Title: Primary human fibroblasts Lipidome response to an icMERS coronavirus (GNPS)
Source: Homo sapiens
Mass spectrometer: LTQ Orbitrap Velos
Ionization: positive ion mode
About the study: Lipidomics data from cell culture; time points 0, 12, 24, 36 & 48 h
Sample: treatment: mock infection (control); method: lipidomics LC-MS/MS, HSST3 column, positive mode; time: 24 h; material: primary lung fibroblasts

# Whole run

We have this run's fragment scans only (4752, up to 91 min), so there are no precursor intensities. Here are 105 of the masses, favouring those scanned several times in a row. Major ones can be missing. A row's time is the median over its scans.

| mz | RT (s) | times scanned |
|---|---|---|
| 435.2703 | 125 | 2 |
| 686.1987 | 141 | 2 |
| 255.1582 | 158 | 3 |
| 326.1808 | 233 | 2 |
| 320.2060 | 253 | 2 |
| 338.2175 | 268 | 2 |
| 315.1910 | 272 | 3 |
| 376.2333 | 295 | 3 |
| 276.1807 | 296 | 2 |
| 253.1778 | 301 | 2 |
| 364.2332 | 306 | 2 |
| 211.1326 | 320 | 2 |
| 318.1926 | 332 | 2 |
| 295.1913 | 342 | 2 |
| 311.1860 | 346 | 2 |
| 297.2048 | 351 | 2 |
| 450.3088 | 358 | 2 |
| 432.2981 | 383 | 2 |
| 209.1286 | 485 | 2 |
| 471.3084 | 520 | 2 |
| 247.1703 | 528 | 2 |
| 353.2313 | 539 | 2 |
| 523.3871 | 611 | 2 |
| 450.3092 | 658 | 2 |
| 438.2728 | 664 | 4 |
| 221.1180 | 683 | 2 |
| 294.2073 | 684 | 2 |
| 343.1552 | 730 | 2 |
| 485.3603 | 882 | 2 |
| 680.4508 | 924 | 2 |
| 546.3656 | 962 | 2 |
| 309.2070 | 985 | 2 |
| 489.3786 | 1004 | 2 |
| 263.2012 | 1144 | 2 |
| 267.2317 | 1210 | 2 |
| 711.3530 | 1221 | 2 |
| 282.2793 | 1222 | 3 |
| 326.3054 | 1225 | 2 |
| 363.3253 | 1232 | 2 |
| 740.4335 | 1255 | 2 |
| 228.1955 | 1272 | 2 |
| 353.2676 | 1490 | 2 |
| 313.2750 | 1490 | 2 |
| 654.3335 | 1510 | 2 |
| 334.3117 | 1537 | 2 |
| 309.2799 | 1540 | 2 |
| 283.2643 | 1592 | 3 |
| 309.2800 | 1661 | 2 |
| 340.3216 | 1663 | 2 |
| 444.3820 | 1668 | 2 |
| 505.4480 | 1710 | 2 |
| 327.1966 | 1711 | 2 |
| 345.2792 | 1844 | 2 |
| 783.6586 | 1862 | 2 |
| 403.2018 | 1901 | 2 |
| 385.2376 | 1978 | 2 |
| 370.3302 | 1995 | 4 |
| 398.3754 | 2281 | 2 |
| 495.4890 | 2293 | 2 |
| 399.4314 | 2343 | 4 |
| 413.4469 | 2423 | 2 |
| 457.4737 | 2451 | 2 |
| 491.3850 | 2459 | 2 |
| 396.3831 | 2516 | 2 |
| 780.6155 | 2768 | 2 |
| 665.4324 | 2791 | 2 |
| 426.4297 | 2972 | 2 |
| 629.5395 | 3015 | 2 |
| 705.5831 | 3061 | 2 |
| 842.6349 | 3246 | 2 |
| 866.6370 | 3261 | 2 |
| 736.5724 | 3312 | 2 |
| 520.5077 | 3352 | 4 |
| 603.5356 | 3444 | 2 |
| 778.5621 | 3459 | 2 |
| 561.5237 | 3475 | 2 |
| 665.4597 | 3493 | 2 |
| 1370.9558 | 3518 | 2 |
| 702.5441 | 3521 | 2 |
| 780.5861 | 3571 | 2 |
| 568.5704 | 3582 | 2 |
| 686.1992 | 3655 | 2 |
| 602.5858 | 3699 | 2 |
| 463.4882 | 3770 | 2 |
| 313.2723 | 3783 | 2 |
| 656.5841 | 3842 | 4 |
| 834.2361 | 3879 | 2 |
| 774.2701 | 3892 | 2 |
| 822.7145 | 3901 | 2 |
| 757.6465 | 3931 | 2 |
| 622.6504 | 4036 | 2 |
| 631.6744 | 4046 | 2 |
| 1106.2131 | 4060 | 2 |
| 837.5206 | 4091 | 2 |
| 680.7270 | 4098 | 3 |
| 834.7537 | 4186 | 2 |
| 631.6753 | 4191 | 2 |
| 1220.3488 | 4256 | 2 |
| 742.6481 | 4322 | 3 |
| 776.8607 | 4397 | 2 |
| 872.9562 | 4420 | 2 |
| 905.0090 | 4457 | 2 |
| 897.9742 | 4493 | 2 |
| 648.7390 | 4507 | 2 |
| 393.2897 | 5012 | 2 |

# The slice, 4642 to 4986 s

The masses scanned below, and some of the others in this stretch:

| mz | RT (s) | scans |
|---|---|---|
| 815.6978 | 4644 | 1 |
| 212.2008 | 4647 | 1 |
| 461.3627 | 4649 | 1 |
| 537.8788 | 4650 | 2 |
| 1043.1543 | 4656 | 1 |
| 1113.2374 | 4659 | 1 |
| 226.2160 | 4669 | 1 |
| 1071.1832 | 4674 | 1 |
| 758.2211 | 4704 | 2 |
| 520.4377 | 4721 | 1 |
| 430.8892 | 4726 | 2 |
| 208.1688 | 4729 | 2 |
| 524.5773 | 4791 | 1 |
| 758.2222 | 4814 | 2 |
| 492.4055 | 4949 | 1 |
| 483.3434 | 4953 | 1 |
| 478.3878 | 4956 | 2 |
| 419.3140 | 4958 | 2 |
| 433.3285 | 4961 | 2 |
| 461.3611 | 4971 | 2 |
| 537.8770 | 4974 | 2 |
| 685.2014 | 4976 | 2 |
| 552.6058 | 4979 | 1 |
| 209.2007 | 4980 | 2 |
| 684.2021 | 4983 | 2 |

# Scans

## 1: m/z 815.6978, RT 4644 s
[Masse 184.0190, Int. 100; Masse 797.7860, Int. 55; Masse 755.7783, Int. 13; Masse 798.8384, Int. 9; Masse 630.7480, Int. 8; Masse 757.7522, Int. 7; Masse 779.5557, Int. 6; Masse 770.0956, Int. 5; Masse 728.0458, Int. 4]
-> Ion formula C47H96N2O6P+; adduct and structure open. This scan alone may not settle the call.

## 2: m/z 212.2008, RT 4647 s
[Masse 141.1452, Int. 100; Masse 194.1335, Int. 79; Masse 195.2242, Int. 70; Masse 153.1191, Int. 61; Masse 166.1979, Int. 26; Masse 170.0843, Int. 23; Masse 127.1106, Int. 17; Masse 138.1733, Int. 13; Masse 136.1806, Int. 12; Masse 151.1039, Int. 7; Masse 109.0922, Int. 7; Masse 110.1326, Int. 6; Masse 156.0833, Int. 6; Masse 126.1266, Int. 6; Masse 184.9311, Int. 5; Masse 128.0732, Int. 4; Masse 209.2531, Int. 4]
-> Tentative composition C13H26NO+. This scan alone may not settle the call. Some main peaks are unassigned, so the spectrum may be mixed.

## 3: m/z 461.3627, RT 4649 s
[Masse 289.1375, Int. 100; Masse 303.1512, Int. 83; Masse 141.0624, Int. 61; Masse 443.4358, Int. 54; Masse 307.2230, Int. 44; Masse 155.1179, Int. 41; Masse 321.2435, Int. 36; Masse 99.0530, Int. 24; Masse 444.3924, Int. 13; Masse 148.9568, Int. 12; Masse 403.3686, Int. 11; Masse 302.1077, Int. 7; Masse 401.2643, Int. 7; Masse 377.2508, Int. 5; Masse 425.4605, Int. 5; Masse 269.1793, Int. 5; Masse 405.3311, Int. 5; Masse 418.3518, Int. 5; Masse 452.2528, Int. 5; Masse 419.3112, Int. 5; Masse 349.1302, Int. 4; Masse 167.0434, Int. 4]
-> Ion formula C29H49O4+; adduct and structure open. This scan alone may not settle the call. Some main peaks are unassigned, so the spectrum may be mixed.

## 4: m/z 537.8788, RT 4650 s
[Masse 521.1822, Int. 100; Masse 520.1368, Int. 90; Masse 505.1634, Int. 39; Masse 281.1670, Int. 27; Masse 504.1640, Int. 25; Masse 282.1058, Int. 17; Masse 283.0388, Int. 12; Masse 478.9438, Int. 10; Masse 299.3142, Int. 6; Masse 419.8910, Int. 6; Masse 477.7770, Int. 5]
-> Reads as inorganic or metal-containing ion. This scan alone may not settle the call.

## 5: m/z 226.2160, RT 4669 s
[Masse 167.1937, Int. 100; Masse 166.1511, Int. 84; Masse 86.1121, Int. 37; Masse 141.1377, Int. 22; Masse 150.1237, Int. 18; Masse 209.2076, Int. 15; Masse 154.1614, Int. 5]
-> Tentative composition C14H28NO+. This scan alone may not settle the call. Some main peaks are unassigned, so the spectrum may be mixed.

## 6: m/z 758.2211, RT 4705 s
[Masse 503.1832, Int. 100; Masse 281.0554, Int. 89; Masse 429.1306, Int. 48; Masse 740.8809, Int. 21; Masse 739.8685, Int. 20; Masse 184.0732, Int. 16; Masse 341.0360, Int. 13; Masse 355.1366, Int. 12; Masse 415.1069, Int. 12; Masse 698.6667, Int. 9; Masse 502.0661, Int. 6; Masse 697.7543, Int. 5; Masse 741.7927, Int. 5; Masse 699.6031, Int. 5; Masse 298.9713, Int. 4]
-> Reads as siloxane background ion. This scan alone may not settle the call.

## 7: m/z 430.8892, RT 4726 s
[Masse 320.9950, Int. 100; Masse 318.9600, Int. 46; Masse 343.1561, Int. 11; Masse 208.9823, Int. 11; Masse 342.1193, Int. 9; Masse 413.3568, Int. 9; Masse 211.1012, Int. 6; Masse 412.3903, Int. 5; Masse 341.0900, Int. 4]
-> Reads as inorganic or metal-containing ion. This scan alone may not settle the call.

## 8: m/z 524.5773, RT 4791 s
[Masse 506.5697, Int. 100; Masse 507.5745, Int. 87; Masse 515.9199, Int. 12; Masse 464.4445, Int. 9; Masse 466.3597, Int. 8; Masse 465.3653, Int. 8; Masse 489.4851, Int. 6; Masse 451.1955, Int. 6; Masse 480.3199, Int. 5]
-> Ion formula C35H74NO+; adduct and structure open.
Candidates for C35H73NO [M+H]+, with the chance of each: 18-(heptadecylamino)octadecan-7-ol, CCCCCCCCCCCCCCCCCNCCCCCCCCCCCC(O)CCCCCC 18%; something else 82%
Assigned peaks: 506.5697 C35H72N+

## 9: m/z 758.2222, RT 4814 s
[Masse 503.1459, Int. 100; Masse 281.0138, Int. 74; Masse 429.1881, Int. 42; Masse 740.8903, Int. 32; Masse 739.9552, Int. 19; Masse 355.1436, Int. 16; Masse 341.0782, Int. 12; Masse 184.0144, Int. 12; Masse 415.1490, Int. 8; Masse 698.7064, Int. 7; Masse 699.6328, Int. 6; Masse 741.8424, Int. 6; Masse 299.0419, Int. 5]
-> Reads as siloxane background ion. This scan alone may not settle the call.

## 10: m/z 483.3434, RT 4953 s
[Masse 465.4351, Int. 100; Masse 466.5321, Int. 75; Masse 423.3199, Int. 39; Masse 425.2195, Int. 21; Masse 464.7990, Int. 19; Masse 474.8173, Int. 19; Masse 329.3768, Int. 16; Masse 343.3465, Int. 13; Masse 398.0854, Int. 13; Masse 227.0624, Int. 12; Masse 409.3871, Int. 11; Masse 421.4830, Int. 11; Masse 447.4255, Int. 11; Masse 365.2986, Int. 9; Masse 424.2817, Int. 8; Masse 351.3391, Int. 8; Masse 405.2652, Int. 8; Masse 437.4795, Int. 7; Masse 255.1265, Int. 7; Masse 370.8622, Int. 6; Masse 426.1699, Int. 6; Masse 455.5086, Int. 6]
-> Ion formula C29H48NaO4+; adduct and structure open. This ion alone may not settle the call.

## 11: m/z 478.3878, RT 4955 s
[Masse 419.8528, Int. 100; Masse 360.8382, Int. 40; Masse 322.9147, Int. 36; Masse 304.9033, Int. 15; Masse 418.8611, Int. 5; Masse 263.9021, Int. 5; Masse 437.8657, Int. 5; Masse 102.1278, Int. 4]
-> Tentative composition C29H52NO4+. This scan alone may not settle the call. Some main peaks are unassigned, so the spectrum may be mixed.

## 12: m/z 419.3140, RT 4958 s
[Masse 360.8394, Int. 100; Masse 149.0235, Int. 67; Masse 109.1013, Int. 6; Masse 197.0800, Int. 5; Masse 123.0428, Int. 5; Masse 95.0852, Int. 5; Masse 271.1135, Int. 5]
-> C26H43O4+; most likely C26H42O4 as [M+H]+. No structure assigned.

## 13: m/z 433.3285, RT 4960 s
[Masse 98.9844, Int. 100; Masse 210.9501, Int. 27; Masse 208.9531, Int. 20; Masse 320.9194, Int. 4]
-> Tentative composition C27H45O4+. This scan alone may not settle the call. Some main peaks are unassigned, so the spectrum may be mixed.

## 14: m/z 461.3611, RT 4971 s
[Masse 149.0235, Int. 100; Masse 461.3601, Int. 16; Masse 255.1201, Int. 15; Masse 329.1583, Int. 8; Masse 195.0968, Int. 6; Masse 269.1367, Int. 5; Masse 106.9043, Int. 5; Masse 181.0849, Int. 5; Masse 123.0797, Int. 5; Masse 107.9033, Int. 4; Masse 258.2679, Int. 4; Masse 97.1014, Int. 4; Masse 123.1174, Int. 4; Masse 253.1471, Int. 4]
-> C29H49O4+; most likely C29H48O4 as [M+H]+. No structure assigned. Class: Benzene and substituted derivatives. This scan alone may not settle the call.
Candidates for C29H48O4 [M+H]+, with the chance of each: 1-O-decyl 2-O-undecyl benzene-1,2-dicarboxylate, CCCCCCCCCCCOC(=O)c1ccccc1C(=O)OCCCCCCCCCC 22%; CCCCCCCCCCCCCCOC(=O)c1ccccc1C(=O)OC(C(C)C)C(C)C 4%; 2-O-heptan-2-yl 1-O-tetradecyl benzene-1,2-dicarboxylate, CCCCCCCCCCCCCCOC(=O)c1ccccc1C(=O)OC(C)CCCCC 3%; 1-O-decyl 2-O-(9-methyldecyl) benzene-1,2-dicarboxylate, CCCCCCCCCCOC(=O)c1ccccc1C(=O)OCCCCCCCCC(C)C 3%; something else 68%
Assigned peaks: 97.1014 C7H13+; 123.0797 C8H11O+; 123.1174 C9H15+; 149.0235 C8H5O3+; 181.0849 C10H13O3+; 461.3601 C29H49O4+ (precursor)

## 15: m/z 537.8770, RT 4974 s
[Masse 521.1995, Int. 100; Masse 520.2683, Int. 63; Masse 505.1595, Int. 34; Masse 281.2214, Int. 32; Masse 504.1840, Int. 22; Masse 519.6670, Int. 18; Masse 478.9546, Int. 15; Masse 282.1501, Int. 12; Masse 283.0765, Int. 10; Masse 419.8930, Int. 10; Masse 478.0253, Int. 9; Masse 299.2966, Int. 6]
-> Reads as inorganic or metal-containing ion. This scan alone may not settle the call.

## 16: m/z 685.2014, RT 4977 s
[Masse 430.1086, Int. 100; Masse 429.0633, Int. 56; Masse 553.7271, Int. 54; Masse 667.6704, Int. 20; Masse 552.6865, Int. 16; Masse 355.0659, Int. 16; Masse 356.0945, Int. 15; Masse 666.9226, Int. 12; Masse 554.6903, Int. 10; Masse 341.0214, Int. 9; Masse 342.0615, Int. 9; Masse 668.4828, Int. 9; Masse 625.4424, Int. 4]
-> Reads as siloxane background ion. This scan alone may not settle the call.

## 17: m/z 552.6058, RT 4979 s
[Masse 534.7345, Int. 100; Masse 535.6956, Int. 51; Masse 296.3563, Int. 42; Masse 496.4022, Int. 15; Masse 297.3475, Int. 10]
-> Reads as inorganic or metal-containing ion.

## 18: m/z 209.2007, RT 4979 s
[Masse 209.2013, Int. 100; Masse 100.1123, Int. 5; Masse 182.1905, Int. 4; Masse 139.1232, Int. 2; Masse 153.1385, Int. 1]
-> C13H25N2+; most likely C13H24N2 as [M+H]+. No structure assigned.
Assigned peaks: 100.1123 C6H14N+; 139.1232 C8H15N2+; 153.1385 C9H17N2+; 182.1905 C12H24N+; 209.2013 C13H25N2+ (precursor)

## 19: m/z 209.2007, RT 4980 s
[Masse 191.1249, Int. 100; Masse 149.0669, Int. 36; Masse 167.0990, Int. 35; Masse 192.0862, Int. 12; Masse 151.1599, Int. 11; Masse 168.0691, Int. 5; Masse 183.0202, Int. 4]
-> Ion formula C13H25N2+; adduct and structure open. This scan alone may not settle the call. Some main peaks are unassigned, so the spectrum may be mixed.

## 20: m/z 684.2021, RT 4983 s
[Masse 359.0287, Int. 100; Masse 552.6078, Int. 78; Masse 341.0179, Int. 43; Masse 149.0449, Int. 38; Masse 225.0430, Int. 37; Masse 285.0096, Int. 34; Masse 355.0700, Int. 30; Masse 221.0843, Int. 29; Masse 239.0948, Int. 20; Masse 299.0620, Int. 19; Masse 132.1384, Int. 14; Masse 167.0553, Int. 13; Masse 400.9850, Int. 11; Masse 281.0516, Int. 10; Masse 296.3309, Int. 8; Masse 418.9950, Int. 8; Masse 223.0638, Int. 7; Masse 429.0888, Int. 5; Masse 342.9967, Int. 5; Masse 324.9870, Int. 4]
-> Reads as siloxane background ion.

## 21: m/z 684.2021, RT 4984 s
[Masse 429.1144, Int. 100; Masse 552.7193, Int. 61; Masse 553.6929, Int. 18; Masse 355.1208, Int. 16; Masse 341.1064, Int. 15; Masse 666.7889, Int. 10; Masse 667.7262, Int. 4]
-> Reads as siloxane background ion. This scan alone may not settle the call.

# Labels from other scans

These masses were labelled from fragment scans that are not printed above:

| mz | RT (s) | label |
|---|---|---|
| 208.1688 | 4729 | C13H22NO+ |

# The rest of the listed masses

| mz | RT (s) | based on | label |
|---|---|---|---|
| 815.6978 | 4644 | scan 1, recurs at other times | probably C47H96N2O6P+ (perhaps background, or a peak's tail) |
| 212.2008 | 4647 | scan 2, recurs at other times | tentatively C13H26NO+ (the spectrum may be mixed) (perhaps background, or a peak's tail) |
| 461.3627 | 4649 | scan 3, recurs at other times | probably C29H49O4+ (the spectrum may be mixed) (perhaps background, or a peak's tail) |
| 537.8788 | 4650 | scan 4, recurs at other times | probably an inorganic or metal-containing ion (perhaps background, or a peak's tail) |
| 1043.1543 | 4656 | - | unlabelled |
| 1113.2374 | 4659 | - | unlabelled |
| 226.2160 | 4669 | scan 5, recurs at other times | tentatively C14H28NO+ (the spectrum may be mixed) (perhaps background, or a peak's tail) |
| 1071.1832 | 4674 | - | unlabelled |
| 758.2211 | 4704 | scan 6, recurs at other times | probably a siloxane background ion (perhaps background, or a peak's tail) |
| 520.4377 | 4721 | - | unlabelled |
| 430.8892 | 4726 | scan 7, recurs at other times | probably an inorganic or metal-containing ion (perhaps background, or a peak's tail) |
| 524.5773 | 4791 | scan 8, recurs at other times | C35H74NO+ (perhaps background, or a peak's tail) |
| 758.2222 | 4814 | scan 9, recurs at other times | probably a siloxane background ion (perhaps background, or a peak's tail) |
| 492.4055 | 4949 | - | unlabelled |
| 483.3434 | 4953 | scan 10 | probably C29H48NaO4+ |
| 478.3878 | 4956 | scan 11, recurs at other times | tentatively C29H52NO4+ (the spectrum may be mixed) (perhaps background, or a peak's tail) |
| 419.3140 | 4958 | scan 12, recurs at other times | probably C26H42O4 [M+H]+ (perhaps background, or a peak's tail) |
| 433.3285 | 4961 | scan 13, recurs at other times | tentatively C27H45O4+ (the spectrum may be mixed) (perhaps background, or a peak's tail) |
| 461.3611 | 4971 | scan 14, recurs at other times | probably C29H48O4 [M+H]+ (perhaps background, or a peak's tail) |
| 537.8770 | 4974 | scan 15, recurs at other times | probably an inorganic or metal-containing ion (perhaps background, or a peak's tail) |
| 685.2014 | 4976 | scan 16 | probably a siloxane background ion |
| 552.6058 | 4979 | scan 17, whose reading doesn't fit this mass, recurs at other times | unlabelled (perhaps background, or a peak's tail) |
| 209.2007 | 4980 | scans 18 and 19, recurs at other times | probably C13H24N2 [M+H]+ (perhaps background, or a peak's tail) |
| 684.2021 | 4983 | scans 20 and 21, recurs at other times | probably a siloxane background ion (perhaps background, or a peak's tail) |